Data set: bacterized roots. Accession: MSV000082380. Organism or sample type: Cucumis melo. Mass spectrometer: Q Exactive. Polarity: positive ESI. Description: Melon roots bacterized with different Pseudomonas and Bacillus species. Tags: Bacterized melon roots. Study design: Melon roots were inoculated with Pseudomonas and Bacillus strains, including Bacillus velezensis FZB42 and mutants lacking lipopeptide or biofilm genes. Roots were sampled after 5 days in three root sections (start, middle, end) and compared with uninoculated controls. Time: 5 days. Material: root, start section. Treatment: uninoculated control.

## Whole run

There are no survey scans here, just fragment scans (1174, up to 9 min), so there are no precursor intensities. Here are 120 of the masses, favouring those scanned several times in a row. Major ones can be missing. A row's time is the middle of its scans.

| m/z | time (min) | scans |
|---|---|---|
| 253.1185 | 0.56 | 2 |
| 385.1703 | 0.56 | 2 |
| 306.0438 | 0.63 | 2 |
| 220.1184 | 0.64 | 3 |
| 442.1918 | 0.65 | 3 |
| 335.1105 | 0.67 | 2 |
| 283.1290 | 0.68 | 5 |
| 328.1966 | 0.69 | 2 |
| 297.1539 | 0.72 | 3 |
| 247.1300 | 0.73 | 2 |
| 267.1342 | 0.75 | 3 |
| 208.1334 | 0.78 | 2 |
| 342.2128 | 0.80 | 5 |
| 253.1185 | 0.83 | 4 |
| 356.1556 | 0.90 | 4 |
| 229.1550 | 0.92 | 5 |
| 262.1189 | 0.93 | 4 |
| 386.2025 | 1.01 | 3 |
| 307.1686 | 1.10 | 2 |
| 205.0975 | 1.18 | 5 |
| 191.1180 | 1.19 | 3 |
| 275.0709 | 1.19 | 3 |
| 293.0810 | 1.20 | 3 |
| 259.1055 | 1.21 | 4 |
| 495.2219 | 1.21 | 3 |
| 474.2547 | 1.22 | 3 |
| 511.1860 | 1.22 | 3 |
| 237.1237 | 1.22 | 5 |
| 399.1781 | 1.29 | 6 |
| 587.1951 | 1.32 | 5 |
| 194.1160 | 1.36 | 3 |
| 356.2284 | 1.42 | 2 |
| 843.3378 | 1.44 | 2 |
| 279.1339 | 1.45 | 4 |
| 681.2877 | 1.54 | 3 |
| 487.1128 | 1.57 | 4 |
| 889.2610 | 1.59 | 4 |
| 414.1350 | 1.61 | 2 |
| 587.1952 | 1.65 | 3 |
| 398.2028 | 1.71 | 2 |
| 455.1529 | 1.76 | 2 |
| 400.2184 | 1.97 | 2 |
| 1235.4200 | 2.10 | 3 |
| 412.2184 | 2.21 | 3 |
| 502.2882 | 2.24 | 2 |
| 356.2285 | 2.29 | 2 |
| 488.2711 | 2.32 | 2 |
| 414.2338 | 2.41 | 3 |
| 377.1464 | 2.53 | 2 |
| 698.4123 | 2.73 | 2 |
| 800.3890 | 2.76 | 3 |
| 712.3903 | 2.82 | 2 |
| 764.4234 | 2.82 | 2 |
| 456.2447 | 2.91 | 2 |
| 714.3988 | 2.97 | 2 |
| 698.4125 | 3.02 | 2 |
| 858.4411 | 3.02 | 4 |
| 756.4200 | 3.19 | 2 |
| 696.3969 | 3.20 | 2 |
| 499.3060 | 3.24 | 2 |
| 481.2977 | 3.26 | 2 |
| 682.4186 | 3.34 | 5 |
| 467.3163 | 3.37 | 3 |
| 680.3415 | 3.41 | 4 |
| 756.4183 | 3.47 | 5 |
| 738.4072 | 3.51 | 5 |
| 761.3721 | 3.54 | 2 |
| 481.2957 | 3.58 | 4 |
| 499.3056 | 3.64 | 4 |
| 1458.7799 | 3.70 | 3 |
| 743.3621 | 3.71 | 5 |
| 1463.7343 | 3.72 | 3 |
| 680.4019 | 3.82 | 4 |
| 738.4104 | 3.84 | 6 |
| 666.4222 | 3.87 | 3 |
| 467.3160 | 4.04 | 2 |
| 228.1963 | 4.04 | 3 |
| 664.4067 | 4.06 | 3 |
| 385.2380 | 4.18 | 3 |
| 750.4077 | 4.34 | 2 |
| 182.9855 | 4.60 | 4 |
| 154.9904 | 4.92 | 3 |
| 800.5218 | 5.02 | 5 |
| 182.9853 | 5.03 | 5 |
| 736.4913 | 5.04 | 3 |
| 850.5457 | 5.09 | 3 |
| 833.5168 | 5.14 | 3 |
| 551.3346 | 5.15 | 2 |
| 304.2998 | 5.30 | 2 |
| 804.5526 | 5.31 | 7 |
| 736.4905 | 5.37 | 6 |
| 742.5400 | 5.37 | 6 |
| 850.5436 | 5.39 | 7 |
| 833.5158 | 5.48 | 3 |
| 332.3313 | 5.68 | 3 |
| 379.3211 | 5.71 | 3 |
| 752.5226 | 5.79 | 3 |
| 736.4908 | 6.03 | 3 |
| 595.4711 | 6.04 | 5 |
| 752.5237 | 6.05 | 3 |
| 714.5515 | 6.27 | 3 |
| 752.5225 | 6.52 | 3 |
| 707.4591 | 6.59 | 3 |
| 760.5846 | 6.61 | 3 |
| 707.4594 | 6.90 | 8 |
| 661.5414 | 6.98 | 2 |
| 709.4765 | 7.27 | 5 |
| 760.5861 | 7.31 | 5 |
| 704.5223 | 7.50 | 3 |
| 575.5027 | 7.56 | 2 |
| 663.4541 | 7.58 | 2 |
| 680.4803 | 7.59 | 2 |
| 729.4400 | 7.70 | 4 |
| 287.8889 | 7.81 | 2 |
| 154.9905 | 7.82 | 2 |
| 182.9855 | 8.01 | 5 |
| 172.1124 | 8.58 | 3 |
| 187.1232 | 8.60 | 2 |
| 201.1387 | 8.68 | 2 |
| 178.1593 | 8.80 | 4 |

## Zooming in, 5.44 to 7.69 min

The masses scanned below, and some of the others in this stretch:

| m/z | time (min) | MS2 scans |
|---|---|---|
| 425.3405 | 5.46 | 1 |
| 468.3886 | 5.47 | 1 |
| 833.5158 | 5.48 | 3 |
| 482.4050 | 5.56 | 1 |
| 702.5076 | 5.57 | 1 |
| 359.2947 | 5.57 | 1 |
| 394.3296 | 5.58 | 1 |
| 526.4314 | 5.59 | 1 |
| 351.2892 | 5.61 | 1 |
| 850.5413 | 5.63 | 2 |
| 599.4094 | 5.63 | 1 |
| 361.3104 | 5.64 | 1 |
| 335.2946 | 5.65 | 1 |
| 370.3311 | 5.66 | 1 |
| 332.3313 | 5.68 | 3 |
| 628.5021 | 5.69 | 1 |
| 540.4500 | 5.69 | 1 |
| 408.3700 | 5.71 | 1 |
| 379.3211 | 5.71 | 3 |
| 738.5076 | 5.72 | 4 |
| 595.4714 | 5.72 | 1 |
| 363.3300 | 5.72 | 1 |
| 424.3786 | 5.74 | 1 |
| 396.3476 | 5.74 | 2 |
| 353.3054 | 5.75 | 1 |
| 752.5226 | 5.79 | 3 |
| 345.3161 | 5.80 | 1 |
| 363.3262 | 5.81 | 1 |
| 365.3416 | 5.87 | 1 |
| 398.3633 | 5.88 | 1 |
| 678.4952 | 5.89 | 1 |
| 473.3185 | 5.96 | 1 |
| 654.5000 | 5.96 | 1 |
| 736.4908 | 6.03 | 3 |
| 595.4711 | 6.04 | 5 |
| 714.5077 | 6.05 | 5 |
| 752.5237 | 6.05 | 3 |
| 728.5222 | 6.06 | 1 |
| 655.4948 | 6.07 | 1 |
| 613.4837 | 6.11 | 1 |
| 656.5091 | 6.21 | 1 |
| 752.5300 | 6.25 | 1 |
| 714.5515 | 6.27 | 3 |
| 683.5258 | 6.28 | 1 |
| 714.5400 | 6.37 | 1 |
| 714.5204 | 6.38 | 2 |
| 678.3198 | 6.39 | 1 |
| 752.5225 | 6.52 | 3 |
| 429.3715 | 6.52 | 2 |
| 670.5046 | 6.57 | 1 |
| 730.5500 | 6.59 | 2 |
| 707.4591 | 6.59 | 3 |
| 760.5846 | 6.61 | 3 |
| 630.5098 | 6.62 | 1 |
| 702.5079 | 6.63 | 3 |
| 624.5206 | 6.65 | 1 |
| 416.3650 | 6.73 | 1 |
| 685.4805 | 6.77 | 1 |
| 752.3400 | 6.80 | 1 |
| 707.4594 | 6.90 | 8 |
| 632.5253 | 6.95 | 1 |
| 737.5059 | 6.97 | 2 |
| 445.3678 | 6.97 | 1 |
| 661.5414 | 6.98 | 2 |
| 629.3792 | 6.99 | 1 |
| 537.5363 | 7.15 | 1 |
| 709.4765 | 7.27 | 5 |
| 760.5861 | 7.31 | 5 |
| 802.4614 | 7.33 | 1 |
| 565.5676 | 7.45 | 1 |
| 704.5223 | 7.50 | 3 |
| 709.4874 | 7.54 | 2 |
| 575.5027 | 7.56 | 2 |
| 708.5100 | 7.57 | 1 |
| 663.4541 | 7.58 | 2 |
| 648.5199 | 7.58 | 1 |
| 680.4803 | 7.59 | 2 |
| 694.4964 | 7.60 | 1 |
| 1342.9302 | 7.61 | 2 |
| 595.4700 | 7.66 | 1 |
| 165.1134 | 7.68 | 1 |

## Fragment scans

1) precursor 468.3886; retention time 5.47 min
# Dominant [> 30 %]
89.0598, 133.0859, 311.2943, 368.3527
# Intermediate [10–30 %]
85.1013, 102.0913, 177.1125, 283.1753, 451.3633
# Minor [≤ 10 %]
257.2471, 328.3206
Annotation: Composition C24H54NO7+; not identified further. Class: Organooxygen compounds.
Fragment ions: 85.1013 = C6H13+; 257.2471 = C16H33O2+; 283.1753 = C12H27O7+ loss of C12H27N; 368.3527 = C23H46NO2+; 451.3633 = C24H51O7+ loss of NH3

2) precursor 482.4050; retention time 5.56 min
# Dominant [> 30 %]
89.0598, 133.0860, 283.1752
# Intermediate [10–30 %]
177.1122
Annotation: Likely formula C25H52O7 ([M+NH4]+, ion C25H56NO7+). Class: Organooxygen compounds.
Fragment ions: 283.1752 = C12H27O7+ loss of C13H29N
Possible structures for C25H52O7 [M+NH4]+ (probability): 0.28 CCCCCCCCCCCCCOCCOCCOCCOCCOCCOCCO; 0.06 CCCCCCCCCCCC(C)OCCOCCOCCOCCOCCOCCO (in silico); 0.66 not listed

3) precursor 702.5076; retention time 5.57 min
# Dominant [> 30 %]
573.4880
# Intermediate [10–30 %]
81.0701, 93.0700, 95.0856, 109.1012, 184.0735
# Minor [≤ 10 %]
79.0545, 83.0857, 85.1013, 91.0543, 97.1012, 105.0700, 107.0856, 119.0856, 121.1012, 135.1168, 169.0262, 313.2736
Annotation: Composition C38H73NO8P+; not identified further. Class: Glycerophospholipids.
Fragment ions: 79.0545 = C6H7+; 81.0701 = C6H9+; 83.0857 = C6H11+; 85.1013 = C6H13+; 91.0543 = C7H7+; 93.0700 = C7H9+; 95.0856 = C7H11+; 97.1012 = C7H13+; 107.0856 = C8H11+; 109.1012 = C8H13+; 119.0856 = C9H11+; 121.1012 = C9H13+; 135.1168 = C10H15+; 169.0262 = C4H10O5P+; 184.0735 = C5H15NO4P+; 313.2736 = C19H37O3+; 573.4880 = C37H65O4+

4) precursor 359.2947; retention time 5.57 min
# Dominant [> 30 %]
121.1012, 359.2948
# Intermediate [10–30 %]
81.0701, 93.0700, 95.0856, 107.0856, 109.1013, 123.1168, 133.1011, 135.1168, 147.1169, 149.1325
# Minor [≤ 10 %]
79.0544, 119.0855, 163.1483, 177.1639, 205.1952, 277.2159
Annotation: Composition C24H39O2+; not identified further. Class: Steroids and steroid derivatives.
Fragment ions: 79.0544 = C6H7+; 81.0701 = C6H9+; 93.0700 = C7H9+; 95.0856 = C7H11+; 107.0856 = C8H11+; 109.1013 = C8H13+; 119.0855 = C9H11+; 121.1012 = C9H13+; 123.1168 = C9H15+; 133.1011 = C10H13+; 135.1168 = C10H15+; 147.1169 = C11H15+; 149.1325 = C11H17+; 163.1483 = C12H19+ loss of C12H20O2; 177.1639 = C13H21+ loss of C11H18O2; 205.1952 = C15H25+ loss of C9H14O2; 277.2159 = C18H29O2+ loss of C6H10; 359.2948 = C24H39O2+ (precursor)

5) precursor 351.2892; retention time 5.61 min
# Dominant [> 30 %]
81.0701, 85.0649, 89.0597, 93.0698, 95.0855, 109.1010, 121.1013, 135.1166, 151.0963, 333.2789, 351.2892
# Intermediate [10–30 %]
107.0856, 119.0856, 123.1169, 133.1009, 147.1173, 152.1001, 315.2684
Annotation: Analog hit: FA 18:2 | [M+H-H2O]+ | delta +88.0524 | +C4H8O2. (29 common, 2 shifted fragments) Ion formula C22H39O3+. The formula is firmer than the structure.
Fragment ions: 81.0701 = C6H9+; 85.0649 = C5H9O+; 93.0698 = C7H9+; 95.0855 = C7H11+; 107.0856 = C8H11+; 109.1010 = C8H13+; 119.0856 = C9H11+; 121.1013 = C9H13+; 123.1169 = C9H15+; 133.1009 = C10H13+; 135.1166 = C10H15+; 147.1173 = C11H15+; 333.2789 = C22H37O2+ loss of H2O; 351.2892 = C22H39O3+ (precursor)

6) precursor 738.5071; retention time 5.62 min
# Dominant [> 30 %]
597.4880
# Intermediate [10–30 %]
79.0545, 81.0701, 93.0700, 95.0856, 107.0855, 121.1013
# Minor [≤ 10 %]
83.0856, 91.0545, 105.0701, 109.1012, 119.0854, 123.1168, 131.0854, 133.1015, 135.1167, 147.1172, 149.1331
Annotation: phosphatidylethanolamine; PE 36:5; C41H72NO8P; [M+H]+. Sum composition; the individual chains are not resolved.
Fragment ions: 79.0545 = C6H7+; 81.0701 = C6H9+; 83.0856 = C6H11+; 91.0545 = C7H7+; 93.0700 = C7H9+; 95.0856 = C7H11+; 105.0701 = C8H9+; 107.0855 = C8H11+; 109.1012 = C8H13+; 119.0854 = C9H11+; 121.1013 = C9H13+; 123.1168 = C9H15+; 133.1015 = C10H13+; 135.1167 = C10H15+; 147.1172 = C11H15+; 597.4880 = C39H65O4+ loss of C2H8NO4P

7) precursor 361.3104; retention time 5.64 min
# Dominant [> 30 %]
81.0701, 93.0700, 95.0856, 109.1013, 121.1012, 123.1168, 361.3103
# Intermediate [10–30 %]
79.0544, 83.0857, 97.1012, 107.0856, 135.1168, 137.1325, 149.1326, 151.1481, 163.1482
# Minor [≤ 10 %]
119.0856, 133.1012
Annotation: Composition C24H41O2+; not identified further.
Fragment ions: 79.0544 = C6H7+; 81.0701 = C6H9+; 83.0857 = C6H11+; 93.0700 = C7H9+; 95.0856 = C7H11+; 97.1012 = C7H13+; 107.0856 = C8H11+; 109.1013 = C8H13+; 119.0856 = C9H11+; 121.1012 = C9H13+; 123.1168 = C9H15+; 133.1012 = C10H13+; 135.1168 = C10H15+; 137.1325 = C10H17+; 149.1326 = C11H17+; 151.1481 = C11H19+; 163.1482 = C12H19+ loss of C12H22O2; 361.3103 = C24H41O2+ (precursor)

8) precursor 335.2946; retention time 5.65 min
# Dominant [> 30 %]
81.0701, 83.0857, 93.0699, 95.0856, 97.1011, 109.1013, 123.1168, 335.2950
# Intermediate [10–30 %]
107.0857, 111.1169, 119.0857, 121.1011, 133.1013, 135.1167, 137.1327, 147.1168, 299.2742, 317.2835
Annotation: Composition C22H39O2+; not identified further.
Fragment ions: 81.0701 = C6H9+; 83.0857 = C6H11+; 93.0699 = C7H9+; 95.0856 = C7H11+; 97.1011 = C7H13+; 107.0857 = C8H11+; 109.1013 = C8H13+; 111.1169 = C8H15+; 119.0857 = C9H11+; 121.1011 = C9H13+; 123.1168 = C9H15+; 133.1013 = C10H13+; 135.1167 = C10H15+; 137.1327 = C10H17+ loss of C12H22O2; 147.1168 = C11H15+ loss of C11H24O2; 299.2742 = C22H35+ loss of 2 H2O; 317.2835 = C22H37O+ loss of H2O; 335.2950 = C22H39O2+ (precursor)

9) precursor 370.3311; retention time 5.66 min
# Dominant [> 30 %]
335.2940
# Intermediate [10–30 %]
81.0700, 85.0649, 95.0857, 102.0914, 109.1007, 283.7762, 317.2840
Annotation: Likely formula C22H40O3 ([M+NH4]+, ion C22H44NO3+).
Fragment ions: 81.0700 = C6H9+; 85.0649 = C5H9O+; 95.0857 = C7H11+; 109.1007 = C8H13+; 317.2840 = C22H37O+ loss of 2 H2O + NH3; 335.2940 = C22H39O2+ loss of H2O + NH3
Possible structures for C22H40O3 [M+NH4]+ (probability): 0.12 oxacyclotricosane-2,23-dione, O=C1CCCCCCCCCCCCCCCCCCCCC(=O)O1; 0.03 7-[(1R,2S)-2-decyl-5-oxocyclopentyl]heptanoic acid, CCCCCCCCCCC1CCC(=O)C1CCCCCCC(=O)O; 0.03 7-pentadecyl-2,6-dioxabicyclo[3.3.1]nonan-3-one, CCCCCCCCCCCCCCCC1CC2CC(CC(=O)O2)O1; 0.82 not listed

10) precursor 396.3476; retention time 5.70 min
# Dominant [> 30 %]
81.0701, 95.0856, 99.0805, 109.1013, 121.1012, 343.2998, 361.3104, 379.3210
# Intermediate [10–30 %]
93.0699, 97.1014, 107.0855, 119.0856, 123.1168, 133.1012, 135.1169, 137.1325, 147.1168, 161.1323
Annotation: Likely formula C24H42O3 ([M+NH4]+, ion C24H46NO3+).
Fragment ions: 81.0701 = C6H9+; 93.0699 = C7H9+; 95.0856 = C7H11+; 97.1014 = C7H13+; 99.0805 = C6H11O+; 107.0855 = C8H11+; 109.1013 = C8H13+; 119.0856 = C9H11+; 121.1012 = C9H13+; 123.1168 = C9H15+; 133.1012 = C10H13+; 135.1169 = C10H15+; 137.1325 = C10H17+; 147.1168 = C11H15+; 161.1323 = C12H17+; 343.2998 = C24H39O+ loss of 2 H2O + NH3; 361.3104 = C24H41O2+ loss of H2O + NH3; 379.3210 = C24H43O3+ loss of NH3

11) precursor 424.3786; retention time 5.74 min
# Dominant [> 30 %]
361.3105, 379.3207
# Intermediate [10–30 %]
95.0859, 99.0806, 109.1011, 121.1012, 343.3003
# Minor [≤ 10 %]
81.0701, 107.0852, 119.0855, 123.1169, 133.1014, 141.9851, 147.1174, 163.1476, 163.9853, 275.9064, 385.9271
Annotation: Composition C26H50NO3+; not identified further.
Fragment ions: 81.0701 = C6H9+; 95.0859 = C7H11+; 99.0806 = C6H11O+; 107.0852 = C8H11+; 109.1011 = C8H13+; 119.0855 = C9H11+; 121.1012 = C9H13+; 123.1169 = C9H15+; 133.1014 = C10H13+; 147.1174 = C11H15+; 163.1476 = C12H19+; 343.3003 = C24H39O+; 361.3105 = C24H41O2+; 379.3207 = C24H43O3+ loss of C2H7N

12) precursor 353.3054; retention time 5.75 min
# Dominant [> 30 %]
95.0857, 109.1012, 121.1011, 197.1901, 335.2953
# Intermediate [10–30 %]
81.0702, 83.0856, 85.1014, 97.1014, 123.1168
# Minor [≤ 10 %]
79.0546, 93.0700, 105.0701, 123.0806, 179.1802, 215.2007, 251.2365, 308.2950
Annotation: Composition C22H41O3+; not identified further.
Fragment ions: 79.0546 = C6H7+; 81.0702 = C6H9+; 83.0856 = C6H11+; 85.1014 = C6H13+; 93.0700 = C7H9+; 95.0857 = C7H11+; 97.1014 = C7H13+; 105.0701 = C8H9+; 109.1012 = C8H13+; 121.1011 = C9H13+; 123.0806 = C8H11O+; 123.1168 = C9H15+; 179.1802 = C13H23+ loss of C9H18O3; 197.1901 = C13H25O+ loss of C9H16O2; 215.2007 = C13H27O2+ loss of C9H14O; 251.2365 = C17H31O+ loss of C5H10O2; 335.2953 = C22H39O2+ loss of H2O

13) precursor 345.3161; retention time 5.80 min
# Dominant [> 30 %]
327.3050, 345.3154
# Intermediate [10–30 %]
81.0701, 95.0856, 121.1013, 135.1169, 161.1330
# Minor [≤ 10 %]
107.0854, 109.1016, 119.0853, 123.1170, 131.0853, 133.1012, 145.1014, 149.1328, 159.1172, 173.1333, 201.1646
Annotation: Composition C24H41O+; not identified further.
Fragment ions: 81.0701 = C6H9+; 95.0856 = C7H11+; 107.0854 = C8H11+; 109.1016 = C8H13+; 119.0853 = C9H11+; 121.1013 = C9H13+; 123.1170 = C9H15+; 131.0853 = C10H11+; 133.1012 = C10H13+; 135.1169 = C10H15+; 145.1014 = C11H13+; 149.1328 = C11H17+ loss of C13H24O; 159.1172 = C12H15+ loss of C12H26O; 161.1330 = C12H17+ loss of C12H24O; 173.1333 = C13H17+ loss of C11H24O; 201.1646 = C15H21+ loss of C9H20O; 327.3050 = C24H39+ loss of H2O; 345.3154 = C24H41O+ (precursor)

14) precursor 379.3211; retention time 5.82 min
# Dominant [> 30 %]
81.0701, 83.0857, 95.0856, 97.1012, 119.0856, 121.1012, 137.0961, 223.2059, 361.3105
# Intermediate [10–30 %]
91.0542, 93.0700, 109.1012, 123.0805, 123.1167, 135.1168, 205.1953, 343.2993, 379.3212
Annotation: Appears at about the same time as scan 10, and the two masses fit one molecule, C24H42O3, as [M+NH4]+ there and [M+H]+ here. So this ion is probably C24H43O3+.
Fragment ions: 81.0701 = C6H9+; 83.0857 = C6H11+; 91.0542 = C7H7+; 93.0700 = C7H9+; 95.0856 = C7H11+; 97.1012 = C7H13+; 109.1012 = C8H13+; 119.0856 = C9H11+; 121.1012 = C9H13+; 123.0805 = C8H11O+; 123.1167 = C9H15+; 135.1168 = C10H15+; 137.0961 = C9H13O+; 205.1953 = C15H25+ loss of C9H18O3; 223.2059 = C15H27O+ loss of C9H16O2; 343.2993 = C24H39O+ loss of 2 H2O; 361.3105 = C24H41O2+ loss of H2O; 379.3212 = C24H43O3+ (precursor)

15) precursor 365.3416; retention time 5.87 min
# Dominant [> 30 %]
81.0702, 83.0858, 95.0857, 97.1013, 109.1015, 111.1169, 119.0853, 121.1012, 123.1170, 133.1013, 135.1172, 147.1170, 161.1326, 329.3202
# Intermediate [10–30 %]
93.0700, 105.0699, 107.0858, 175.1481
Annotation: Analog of FA 18:2; mass difference +84.0939, +C6H12. (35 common, 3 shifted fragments) Likely C24H44O2, observed as [M+H]+. Reads as C6H12 more (longer chain). Treat the relationship as a lead only.
Fragment ions: 81.0702 = C6H9+; 83.0858 = C6H11+; 93.0700 = C7H9+; 95.0857 = C7H11+; 97.1013 = C7H13+; 105.0699 = C8H9+; 107.0858 = C8H11+; 109.1015 = C8H13+; 111.1169 = C8H15+; 119.0853 = C9H11+; 121.1012 = C9H13+; 123.1170 = C9H15+; 133.1013 = C10H13+; 135.1172 = C10H15+; 147.1170 = C11H15+; 161.1326 = C12H17+; 175.1481 = C13H19+; 329.3202 = C24H41+ loss of 2 H2O

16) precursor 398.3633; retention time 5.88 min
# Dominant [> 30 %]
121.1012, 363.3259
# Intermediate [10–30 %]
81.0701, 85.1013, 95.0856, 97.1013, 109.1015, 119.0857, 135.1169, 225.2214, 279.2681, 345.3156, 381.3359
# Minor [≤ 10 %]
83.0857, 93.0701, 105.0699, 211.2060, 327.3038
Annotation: Composition C24H48NO3+; not identified further.
Fragment ions: 81.0701 = C6H9+; 83.0857 = C6H11+; 85.1013 = C6H13+; 93.0701 = C7H9+; 95.0856 = C7H11+; 97.1013 = C7H13+; 105.0699 = C8H9+; 109.1015 = C8H13+; 119.0857 = C9H11+; 121.1012 = C9H13+; 135.1169 = C10H15+; 211.2060 = C14H27O+ loss of C10H21NO2; 225.2214 = C15H29O+ loss of C9H19NO2; 279.2681 = C19H35O+ loss of C5H13NO2; 327.3038 = C24H39+; 345.3156 = C24H41O+ loss of 2 H2O + NH3; 363.3259 = C24H43O2+ loss of H2O + NH3; 381.3359 = C24H45O3+ loss of NH3

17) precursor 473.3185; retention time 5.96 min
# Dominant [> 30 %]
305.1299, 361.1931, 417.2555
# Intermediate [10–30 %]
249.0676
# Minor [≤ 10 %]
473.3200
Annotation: Likely formula C29H45O3P ([M+H]+, ion C29H46O3P+). Class: Benzene and substituted derivatives.
Fragment ions: 249.0676 = C13H14O3P+; 305.1299 = C17H22O3P+ loss of C12H24; 361.1931 = C21H30O3P+ loss of C8H16; 417.2555 = C25H38O3P+ loss of C4H8; 473.3200 = C29H46O3P+ (precursor)
Possible structures for C29H45O3P [M+H]+ (probability): 0.25 CC(C)(C)c1ccc(OP(C)(=O)Oc2ccc(C(C)(C)C)cc2C(C)(C)C)c(C(C)(C)C)c1; 0.14 bis(2,4-ditert-butylphenyl) methyl phosphite, COP(Oc1ccc(C(C)(C)C)cc1C(C)(C)C)Oc1ccc(C(C)(C)C)cc1C(C)(C)C; 0.11 Cc1cc(C(C)(C)C)c(OP(O)Oc2ccc(C(C)(C)C)cc2C(C)(C)C)c(C(C)(C)C)c1; 0.50 not listed

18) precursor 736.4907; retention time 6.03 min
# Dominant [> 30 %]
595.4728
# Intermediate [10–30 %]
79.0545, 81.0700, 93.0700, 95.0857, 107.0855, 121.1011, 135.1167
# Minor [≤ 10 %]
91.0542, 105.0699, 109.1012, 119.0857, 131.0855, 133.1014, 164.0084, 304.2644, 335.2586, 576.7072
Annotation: Level 3: PE 36:6 | C41H70NO8P | [M+H]+.
Fragment ions: 79.0545 = C6H7+; 81.0700 = C6H9+; 91.0542 = C7H7+; 93.0700 = C7H9+; 95.0857 = C7H11+; 105.0699 = C8H9+; 107.0855 = C8H11+; 109.1012 = C8H13+; 121.1011 = C9H13+; 135.1167 = C10H15+; 335.2586 = C21H35O3+; 595.4728 = C39H63O4+ loss of C2H8NO4P

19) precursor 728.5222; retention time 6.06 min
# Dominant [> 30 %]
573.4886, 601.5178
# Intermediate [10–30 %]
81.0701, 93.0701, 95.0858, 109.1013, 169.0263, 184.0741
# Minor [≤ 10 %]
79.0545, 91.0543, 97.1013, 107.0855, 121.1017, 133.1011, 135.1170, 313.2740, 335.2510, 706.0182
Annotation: Likely formula C40H74NO8P ([M+H]+, ion C40H75NO8P+). Class: Glycerophospholipids.
Fragment ions: 79.0545 = C6H7+; 81.0701 = C6H9+; 91.0543 = C7H7+; 93.0701 = C7H9+; 95.0858 = C7H11+; 97.1013 = C7H13+; 107.0855 = C8H11+; 109.1013 = C8H13+; 121.1017 = C9H13+; 133.1011 = C10H13+; 135.1170 = C10H15+; 169.0263 = C4H10O5P+; 184.0741 = C5H15NO4P+; 313.2740 = C19H37O3+; 573.4886 = C37H65O4+ loss of C3H10NO4P; 601.5178 = C39H69O4+ loss of CH6NO4P

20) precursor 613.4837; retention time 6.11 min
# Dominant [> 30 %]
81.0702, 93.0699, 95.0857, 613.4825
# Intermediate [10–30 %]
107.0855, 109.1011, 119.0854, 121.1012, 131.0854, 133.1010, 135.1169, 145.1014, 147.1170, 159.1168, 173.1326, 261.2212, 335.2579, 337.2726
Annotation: Likely formula C39H64O5 ([M+H]+, ion C39H65O5+). Class: Glycerolipids.
Fragment ions: 81.0702 = C6H9+; 93.0699 = C7H9+; 95.0857 = C7H11+; 107.0855 = C8H11+; 109.1011 = C8H13+; 119.0854 = C9H11+; 121.1012 = C9H13+; 131.0854 = C10H11+; 133.1010 = C10H13+; 135.1169 = C10H15+; 145.1014 = C11H13+; 147.1170 = C11H15+; 159.1168 = C12H15+; 173.1326 = C13H17+; 261.2212 = C18H29O+; 335.2579 = C21H35O3+; 337.2726 = C21H37O3+; 613.4825 = C39H65O5+ (precursor)

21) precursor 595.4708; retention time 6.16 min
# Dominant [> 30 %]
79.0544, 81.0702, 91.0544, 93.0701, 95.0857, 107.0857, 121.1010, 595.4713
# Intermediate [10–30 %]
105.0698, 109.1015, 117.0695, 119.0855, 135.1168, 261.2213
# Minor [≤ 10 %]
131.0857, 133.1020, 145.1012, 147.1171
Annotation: Comes out with scan 20, and the two masses fit one molecule, C39H64O5, as [M+H]+ there and [M+H-H2O]+ here. The ion is then C39H63O4+.
Fragment ions: 79.0544 = C6H7+; 81.0702 = C6H9+; 91.0544 = C7H7+; 93.0701 = C7H9+; 95.0857 = C7H11+; 105.0698 = C8H9+; 107.0857 = C8H11+; 109.1015 = C8H13+; 117.0695 = C9H9+; 119.0855 = C9H11+; 121.1010 = C9H13+; 131.0857 = C10H11+; 133.1020 = C10H13+; 135.1168 = C10H15+; 145.1012 = C11H13+; 147.1171 = C11H15+; 261.2213 = C18H29O+; 595.4713 = C39H63O4+ (precursor)

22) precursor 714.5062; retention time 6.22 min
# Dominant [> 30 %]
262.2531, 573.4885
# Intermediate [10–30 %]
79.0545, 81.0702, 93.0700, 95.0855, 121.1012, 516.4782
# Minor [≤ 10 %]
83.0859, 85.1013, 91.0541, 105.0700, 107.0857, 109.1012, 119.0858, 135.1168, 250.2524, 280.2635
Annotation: Level 3: PE 34:3 | C39H72NO8P | [M+H]+. Sum composition; the individual chains are not resolved.
Fragment ions: 79.0545 = C6H7+; 81.0702 = C6H9+; 83.0859 = C6H11+; 85.1013 = C6H13+; 91.0541 = C7H7+; 93.0700 = C7H9+; 95.0855 = C7H11+; 105.0700 = C8H9+; 107.0857 = C8H11+; 109.1012 = C8H13+; 119.0858 = C9H11+; 121.1012 = C9H13+; 135.1168 = C10H15+; 250.2524 = C17H32N+; 262.2531 = C18H32N+; 280.2635 = C18H34NO+; 516.4782 = C34H62NO2+ loss of C5H11O6P; 573.4885 = C37H65O4+ loss of C2H8NO4P

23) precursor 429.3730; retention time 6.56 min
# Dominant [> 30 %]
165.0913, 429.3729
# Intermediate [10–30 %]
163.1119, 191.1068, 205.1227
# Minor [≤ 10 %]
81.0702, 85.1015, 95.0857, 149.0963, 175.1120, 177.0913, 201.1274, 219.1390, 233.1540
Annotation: Composition C29H49O2+; not identified further. Class: Prenol lipids.
Fragment ions: 81.0702 = C6H9+; 149.0963 = C10H13O+; 163.1119 = C11H15O+; 165.0913 = C10H13O2+; 175.1120 = C12H15O+; 177.0913 = C11H13O2+; 191.1068 = C12H15O2+; 201.1274 = C14H17O+; 205.1227 = C13H17O2+; 219.1390 = C14H19O2+; 429.3729 = C29H49O2+ (precursor)
Possible structures (probability): 0.12 Cc1c(C)c2c(c(C)c1O)C=CC(C)(CCCC(C)CCCC(C)CCCC(C)C)O2 as [M+H]+; 0.09 Tocopherylquinone, CC1=C(C)C(=O)C(CCC(C)(O)CCCC(C)CCCC(C)CCCC(C)C)=C(C)C1=O as [M+H-H2O]+; 0.04 Cc1c(C)c2c(c(C)c1O)CCC(C)(CCCC(C)CCCC(C)CCCC(C)(C)O)O2 as [M+H-H2O]+; 0.03 13-hydroxy-alpha-tocopherol, Cc1c(C)c2c(c(C)c1O)CCC(C)(CCCC(C)CCCC(C)CCCC(C)CO)O2 as [M+H-H2O]+; 0.72 not listed

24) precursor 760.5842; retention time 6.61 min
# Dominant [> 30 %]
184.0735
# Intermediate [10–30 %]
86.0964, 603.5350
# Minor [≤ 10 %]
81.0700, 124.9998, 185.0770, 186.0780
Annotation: Level 3: PC 34:1 | C42H82NO8P | [M+H]+.
Fragment ions: 86.0964 = C5H12N+; 124.9998 = C2H6O4P+; 184.0735 = C5H15NO4P+; 603.5350 = C39H71O4+

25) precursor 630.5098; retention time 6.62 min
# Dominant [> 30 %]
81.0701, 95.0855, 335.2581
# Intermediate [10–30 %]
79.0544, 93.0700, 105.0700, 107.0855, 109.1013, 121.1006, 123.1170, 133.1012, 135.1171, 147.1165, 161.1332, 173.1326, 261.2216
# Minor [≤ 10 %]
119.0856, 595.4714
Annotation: Lipid: DG 18:3_18:3 (C39H64O5, [M+NH4]+).
Fragment ions: 79.0544 = C6H7+; 81.0701 = C6H9+; 93.0700 = C7H9+; 95.0855 = C7H11+; 105.0700 = C8H9+; 107.0855 = C8H11+; 109.1013 = C8H13+; 119.0856 = C9H11+; 121.1006 = C9H13+; 123.1170 = C9H15+; 133.1012 = C10H13+; 135.1171 = C10H15+; 147.1165 = C11H15+; 161.1332 = C12H17+; 173.1326 = C13H17+; 261.2216 = C18H29O+; 335.2581 = C21H35O3+; 595.4714 = C39H63O4+ loss of H2O + NH3

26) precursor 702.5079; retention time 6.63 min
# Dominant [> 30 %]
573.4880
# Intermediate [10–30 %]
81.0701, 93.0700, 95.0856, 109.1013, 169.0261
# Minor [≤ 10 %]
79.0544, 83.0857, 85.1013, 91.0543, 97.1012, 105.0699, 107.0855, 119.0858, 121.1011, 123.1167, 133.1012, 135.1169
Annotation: Composition C38H73NO8P+; not identified further. Class: Glycerophospholipids.
Fragment ions: 79.0544 = C6H7+; 81.0701 = C6H9+; 83.0857 = C6H11+; 85.1013 = C6H13+; 91.0543 = C7H7+; 93.0700 = C7H9+; 95.0856 = C7H11+; 97.1012 = C7H13+; 105.0699 = C8H9+; 107.0855 = C8H11+; 109.1013 = C8H13+; 119.0858 = C9H11+; 121.1011 = C9H13+; 123.1167 = C9H15+; 133.1012 = C10H13+; 135.1169 = C10H15+; 169.0261 = C4H10O5P+; 573.4880 = C37H65O4+

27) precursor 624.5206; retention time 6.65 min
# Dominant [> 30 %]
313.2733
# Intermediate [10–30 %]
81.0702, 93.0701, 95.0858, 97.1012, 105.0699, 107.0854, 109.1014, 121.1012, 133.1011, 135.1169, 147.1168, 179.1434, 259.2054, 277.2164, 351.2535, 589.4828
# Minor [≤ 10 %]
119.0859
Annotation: Likely formula C37H66O6 ([M+NH4]+, ion C37H70NO6+). Class: Glycerolipids.
Fragment ions: 81.0702 = C6H9+; 93.0701 = C7H9+; 95.0858 = C7H11+; 97.1012 = C7H13+; 105.0699 = C8H9+; 107.0854 = C8H11+; 109.1014 = C8H13+; 119.0859 = C9H11+; 121.1012 = C9H13+; 133.1011 = C10H13+; 135.1169 = C10H15+; 147.1168 = C11H15+; 179.1434 = C12H19O+; 259.2054 = C18H27O+; 277.2164 = C18H29O2+; 313.2733 = C19H37O3+; 351.2535 = C21H35O4+; 589.4828 = C37H65O5+ loss of H2O + NH3

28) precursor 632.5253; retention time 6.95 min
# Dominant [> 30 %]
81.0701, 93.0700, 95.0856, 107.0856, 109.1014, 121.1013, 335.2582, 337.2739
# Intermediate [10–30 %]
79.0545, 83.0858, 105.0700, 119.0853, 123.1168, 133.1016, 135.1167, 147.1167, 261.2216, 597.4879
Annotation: Fragments are those of a diacylglycerol. Mass fits DG 18:2_18:3, C39H66O5, as [M+NH4]+. Chain lengths come from the fragments; sn-positions and double-bond positions are open.
Fragment ions: 79.0545 = C6H7+; 81.0701 = C6H9+; 83.0858 = C6H11+; 93.0700 = C7H9+; 95.0856 = C7H11+; 105.0700 = C8H9+; 107.0856 = C8H11+; 109.1014 = C8H13+; 119.0853 = C9H11+; 121.1013 = C9H13+; 123.1168 = C9H15+; 133.1016 = C10H13+; 135.1167 = C10H15+; 147.1167 = C11H15+; 261.2216 = C18H29O+; 335.2582 = C21H35O3+; 337.2739 = C21H37O3+; 597.4879 = C39H65O4+ loss of H2O + NH3

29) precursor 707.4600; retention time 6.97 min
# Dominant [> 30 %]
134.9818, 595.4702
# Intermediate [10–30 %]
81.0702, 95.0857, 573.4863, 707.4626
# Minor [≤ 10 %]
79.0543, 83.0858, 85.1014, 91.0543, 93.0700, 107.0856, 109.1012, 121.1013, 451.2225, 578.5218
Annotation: Likely formula C38H69O8P ([M+Na]+, ion C38H69NaO8P+).
Fragment ions: 79.0543 = C6H7+; 81.0702 = C6H9+; 83.0858 = C6H11+; 85.1014 = C6H13+; 93.0700 = C7H9+; 95.0857 = C7H11+; 107.0856 = C8H11+; 109.1012 = C8H13+; 121.1013 = C9H13+; 134.9818 = CH5NaO4P+; 451.2225 = C22H37NaO6P+; 707.4626 = C38H69NaO8P+ (precursor)

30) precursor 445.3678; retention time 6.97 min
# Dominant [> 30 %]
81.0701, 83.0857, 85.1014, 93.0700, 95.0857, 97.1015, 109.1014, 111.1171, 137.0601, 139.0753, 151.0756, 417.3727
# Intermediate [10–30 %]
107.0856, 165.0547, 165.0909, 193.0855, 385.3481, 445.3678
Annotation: Composition C29H49O3+; not identified further.
Fragment ions: 81.0701 = C6H9+; 83.0857 = C6H11+; 85.1014 = C6H13+; 93.0700 = C7H9+; 95.0857 = C7H11+; 97.1015 = C7H13+; 107.0856 = C8H11+; 109.1014 = C8H13+; 111.1171 = C8H15+; 137.0601 = C8H9O2+; 139.0753 = C8H11O2+; 151.0756 = C9H11O2+; 165.0547 = C9H9O3+; 165.0909 = C10H13O2+; 193.0855 = C11H13O3+; 385.3481 = C27H45O+ loss of C2H4O2; 417.3727 = C28H49O2+ loss of CO; 445.3678 = C29H49O3+ (precursor)

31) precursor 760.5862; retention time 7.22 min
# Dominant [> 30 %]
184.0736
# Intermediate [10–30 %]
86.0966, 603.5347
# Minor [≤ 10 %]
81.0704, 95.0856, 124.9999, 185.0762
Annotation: phosphatidylcholine; PC 34:1; C42H82NO8P; [M+H]+.
Fragment ions: 81.0704 = C6H9+; 86.0966 = C5H12N+; 124.9999 = C2H6O4P+; 184.0736 = C5H15NO4P+; 603.5347 = C39H71O4+

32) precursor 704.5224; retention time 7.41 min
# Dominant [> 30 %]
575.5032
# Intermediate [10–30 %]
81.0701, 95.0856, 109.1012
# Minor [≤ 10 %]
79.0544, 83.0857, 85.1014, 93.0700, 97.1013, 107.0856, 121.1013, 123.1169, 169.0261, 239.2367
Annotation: Composition C38H75NO8P+; not identified further.
Fragment ions: 81.0701 = C6H9+; 83.0857 = C6H11+; 85.1014 = C6H13+; 93.0700 = C7H9+; 95.0856 = C7H11+; 97.1013 = C7H13+; 107.0856 = C8H11+; 109.1012 = C8H13+; 123.1169 = C9H15+; 169.0261 = C4H10O5P+; 575.5032 = C37H67O4+

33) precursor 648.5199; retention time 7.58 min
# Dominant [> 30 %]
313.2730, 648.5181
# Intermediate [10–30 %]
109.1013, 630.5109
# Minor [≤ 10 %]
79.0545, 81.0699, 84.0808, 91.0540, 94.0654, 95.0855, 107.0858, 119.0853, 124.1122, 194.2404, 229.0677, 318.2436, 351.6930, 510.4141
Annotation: Ion formula probably C39H70NO6+.
Fragment ions: 79.0545 = C6H7+; 81.0699 = C6H9+; 84.0808 = C5H10N+; 91.0540 = C7H7+; 94.0654 = C6H8N+; 95.0855 = C7H11+; 107.0858 = C8H11+; 109.1013 = C8H13+; 119.0853 = C9H11+; 124.1122 = C8H14N+; 313.2730 = C19H37O3+; 318.2436 = C20H32NO2+; 510.4141 = C30H56NO5+ loss of C9H14O; 630.5109 = C39H68NO5+ loss of H2O; 648.5181 = C39H70NO6+ (precursor)

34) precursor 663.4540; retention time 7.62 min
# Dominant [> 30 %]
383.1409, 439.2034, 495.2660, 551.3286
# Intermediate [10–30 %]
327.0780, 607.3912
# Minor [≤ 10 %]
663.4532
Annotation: [M+H]+ of Tris(2,4-di-tert-butylphenyl)phosphate (C42H63O4P); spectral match. CC(C)(C)c1ccc(OP(=O)(Oc2ccc(C(C)(C)C)cc2C(C)(C)C)Oc2ccc(C(C)(C)C)cc2C(C)(C)C)c(C(C)(C)C)c1. Belongs to Organic acids and derivatives / Organic phosphoric acids and derivatives.
Fragment ions: 383.1409 = C22H24O4P+; 439.2034 = C26H32O4P+; 495.2660 = C30H40O4P+ loss of C12H24; 551.3286 = C34H48O4P+ loss of C8H16; 607.3912 = C38H56O4P+ loss of C4H8; 663.4532 = C42H64O4P+ (precursor)

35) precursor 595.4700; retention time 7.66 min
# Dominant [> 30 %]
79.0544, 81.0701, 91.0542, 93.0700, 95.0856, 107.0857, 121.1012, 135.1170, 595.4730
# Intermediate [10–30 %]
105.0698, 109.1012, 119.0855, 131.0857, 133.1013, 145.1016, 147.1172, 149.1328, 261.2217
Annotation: Composition C39H63O4+; not identified further.
Fragment ions: 79.0544 = C6H7+; 81.0701 = C6H9+; 91.0542 = C7H7+; 93.0700 = C7H9+; 95.0856 = C7H11+; 105.0698 = C8H9+; 107.0857 = C8H11+; 109.1012 = C8H13+; 119.0855 = C9H11+; 121.1012 = C9H13+; 131.0857 = C10H11+; 133.1013 = C10H13+; 135.1170 = C10H15+; 145.1016 = C11H13+; 147.1172 = C11H15+; 149.1328 = C11H17+; 261.2217 = C18H29O+; 595.4730 = C39H63O4+ (precursor)

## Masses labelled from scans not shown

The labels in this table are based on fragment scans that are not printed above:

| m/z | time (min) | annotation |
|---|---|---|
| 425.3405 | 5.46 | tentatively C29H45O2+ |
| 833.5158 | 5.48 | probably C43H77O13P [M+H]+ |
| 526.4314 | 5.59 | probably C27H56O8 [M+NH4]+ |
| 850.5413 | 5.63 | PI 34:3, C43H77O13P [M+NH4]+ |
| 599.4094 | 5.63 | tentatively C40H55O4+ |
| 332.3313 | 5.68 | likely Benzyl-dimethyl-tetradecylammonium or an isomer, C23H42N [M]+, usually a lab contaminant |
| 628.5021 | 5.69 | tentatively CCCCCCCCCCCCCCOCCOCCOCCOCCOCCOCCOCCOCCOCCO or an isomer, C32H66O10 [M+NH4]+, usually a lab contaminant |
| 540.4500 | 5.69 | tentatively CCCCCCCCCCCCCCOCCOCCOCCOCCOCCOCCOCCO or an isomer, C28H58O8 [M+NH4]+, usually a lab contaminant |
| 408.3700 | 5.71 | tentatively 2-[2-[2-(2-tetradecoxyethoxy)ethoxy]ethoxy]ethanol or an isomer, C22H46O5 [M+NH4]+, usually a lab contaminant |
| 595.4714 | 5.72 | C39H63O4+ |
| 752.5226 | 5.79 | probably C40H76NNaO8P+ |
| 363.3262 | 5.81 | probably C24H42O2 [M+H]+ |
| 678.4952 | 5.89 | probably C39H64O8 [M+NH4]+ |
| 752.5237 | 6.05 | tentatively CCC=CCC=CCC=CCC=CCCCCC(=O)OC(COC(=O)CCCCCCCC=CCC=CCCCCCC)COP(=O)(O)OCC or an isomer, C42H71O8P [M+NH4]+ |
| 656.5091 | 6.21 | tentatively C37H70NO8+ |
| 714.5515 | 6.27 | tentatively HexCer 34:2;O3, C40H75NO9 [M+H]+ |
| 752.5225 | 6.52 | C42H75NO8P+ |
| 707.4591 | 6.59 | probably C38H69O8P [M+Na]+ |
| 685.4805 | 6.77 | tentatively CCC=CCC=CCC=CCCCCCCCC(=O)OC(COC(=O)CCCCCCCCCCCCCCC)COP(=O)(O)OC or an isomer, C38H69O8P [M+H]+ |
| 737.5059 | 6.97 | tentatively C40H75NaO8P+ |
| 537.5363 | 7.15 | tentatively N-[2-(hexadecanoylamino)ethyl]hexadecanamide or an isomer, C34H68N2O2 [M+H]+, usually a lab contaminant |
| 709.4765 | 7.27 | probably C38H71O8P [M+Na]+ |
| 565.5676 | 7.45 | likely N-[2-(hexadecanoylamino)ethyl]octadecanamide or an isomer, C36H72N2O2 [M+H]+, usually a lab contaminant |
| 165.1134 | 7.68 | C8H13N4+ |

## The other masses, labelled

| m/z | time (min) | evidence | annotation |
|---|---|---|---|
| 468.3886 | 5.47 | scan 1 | C24H54NO7+ |
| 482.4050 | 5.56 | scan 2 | probably C25H52O7 [M+NH4]+ |
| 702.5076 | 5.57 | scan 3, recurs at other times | C38H73NO8P+ (perhaps background, or a peak's tail) |
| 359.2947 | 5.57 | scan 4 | C24H39O2+ |
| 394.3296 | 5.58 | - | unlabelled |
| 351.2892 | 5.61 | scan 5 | C22H39O3+ |
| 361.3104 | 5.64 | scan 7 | C24H41O2+ |
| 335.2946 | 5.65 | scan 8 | C22H39O2+ |
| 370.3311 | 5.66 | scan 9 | probably C22H40O3 [M+NH4]+ |
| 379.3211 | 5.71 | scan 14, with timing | probably [M+H]+ of the molecule that gives 396.3476 (C24H42O3) |
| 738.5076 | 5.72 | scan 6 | PE 36:5, C41H72NO8P [M+H]+ |
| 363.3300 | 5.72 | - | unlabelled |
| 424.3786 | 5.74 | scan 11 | C26H50NO3+ |
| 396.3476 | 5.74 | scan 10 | probably C24H42O3 [M+NH4]+ |
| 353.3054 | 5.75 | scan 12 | C22H41O3+ |
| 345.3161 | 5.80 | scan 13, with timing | probably [M+H-H2O]+ of the molecule that gives 363.3262 (C24H42O2) |
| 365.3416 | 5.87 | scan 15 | probably C24H44O2 [M+H]+ |
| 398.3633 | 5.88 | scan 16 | C24H48NO3+ |
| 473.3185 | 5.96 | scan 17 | probably C29H45O3P [M+H]+ |
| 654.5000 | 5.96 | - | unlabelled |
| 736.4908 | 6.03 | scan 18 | PE 36:6, C41H70NO8P [M+H]+ |
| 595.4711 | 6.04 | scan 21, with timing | probably [M+H-H2O]+ of the molecule that gives 613.4837 (C39H64O5) |
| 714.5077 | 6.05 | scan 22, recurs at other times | PE 34:3, C39H72NO8P [M+H]+ (perhaps background, or a peak's tail) |
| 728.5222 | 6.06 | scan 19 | probably C40H74NO8P [M+H]+ |
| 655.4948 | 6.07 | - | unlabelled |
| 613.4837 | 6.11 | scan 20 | probably C39H64O5 [M+H]+ |
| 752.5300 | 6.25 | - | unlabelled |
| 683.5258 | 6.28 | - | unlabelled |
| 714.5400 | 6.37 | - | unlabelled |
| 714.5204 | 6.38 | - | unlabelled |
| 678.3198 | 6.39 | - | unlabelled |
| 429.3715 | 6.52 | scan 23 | C29H49O2+ |
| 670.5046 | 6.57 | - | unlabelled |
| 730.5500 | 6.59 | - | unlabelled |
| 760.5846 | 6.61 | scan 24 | PC 34:1, C42H82NO8P [M+H]+ |
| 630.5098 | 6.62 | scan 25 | DG 18:3_18:3, C39H64O5 [M+NH4]+ |
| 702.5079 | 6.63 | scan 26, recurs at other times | C38H73NO8P+ (perhaps background, or a peak's tail) |
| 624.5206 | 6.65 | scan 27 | probably C37H66O6 [M+NH4]+ |
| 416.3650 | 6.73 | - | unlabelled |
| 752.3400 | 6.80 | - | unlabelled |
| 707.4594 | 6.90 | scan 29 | probably C38H69O8P [M+Na]+ |
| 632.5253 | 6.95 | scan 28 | DG 18:2_18:3, C39H66O5 [M+NH4]+ |
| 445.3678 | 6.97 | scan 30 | C29H49O3+ |
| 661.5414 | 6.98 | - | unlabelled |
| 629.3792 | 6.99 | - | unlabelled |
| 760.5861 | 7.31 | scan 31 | PC 34:1, C42H82NO8P [M+H]+ |
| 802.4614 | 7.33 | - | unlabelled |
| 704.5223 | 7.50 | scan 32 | C38H75NO8P+ |
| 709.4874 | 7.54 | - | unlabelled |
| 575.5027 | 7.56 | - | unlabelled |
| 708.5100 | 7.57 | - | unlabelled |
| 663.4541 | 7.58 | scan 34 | putatively Tris(2,4-di-tert-butylphenyl)phosphate, C42H63O4P [M+H]+, usually a lab contaminant |
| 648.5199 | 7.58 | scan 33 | tentatively C39H70NO6+ |
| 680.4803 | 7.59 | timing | probably [M+NH4]+ of the molecule that gives 663.4541 (putatively Tris(2,4-di-tert-butylphenyl)phosphate), usually a lab contaminant |
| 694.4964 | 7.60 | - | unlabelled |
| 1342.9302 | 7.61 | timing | probably [2M+NH4]+ of the molecule that gives 663.4541 (putatively Tris(2,4-di-tert-butylphenyl)phosphate), usually a lab contaminant |
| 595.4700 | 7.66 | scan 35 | C39H63O4+ |

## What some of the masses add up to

- At 5.74 min, 2 masses probably come from one molecule, C24H42O3: 396.3476 [M+NH4]+ and 379.3211 [M+H]+.
- At 5.81 min, 2 masses probably come from one molecule, C24H42O2: 363.3262 [M+H]+ and 345.3161 [M+H-H2O]+.
- At 6.11 min, 2 masses probably come from one molecule, C39H64O5: 613.4837 [M+H]+ and 595.4711 [M+H-H2O]+.
- At 7.58 min, 3 masses probably come from one molecule, putatively Tris(2,4-di-tert-butylphenyl)phosphate (C42H63O4P), usually a lab contaminant: 663.4541 [M+H]+, 680.4803 [M+NH4]+ and 1342.9302 [2M+NH4]+.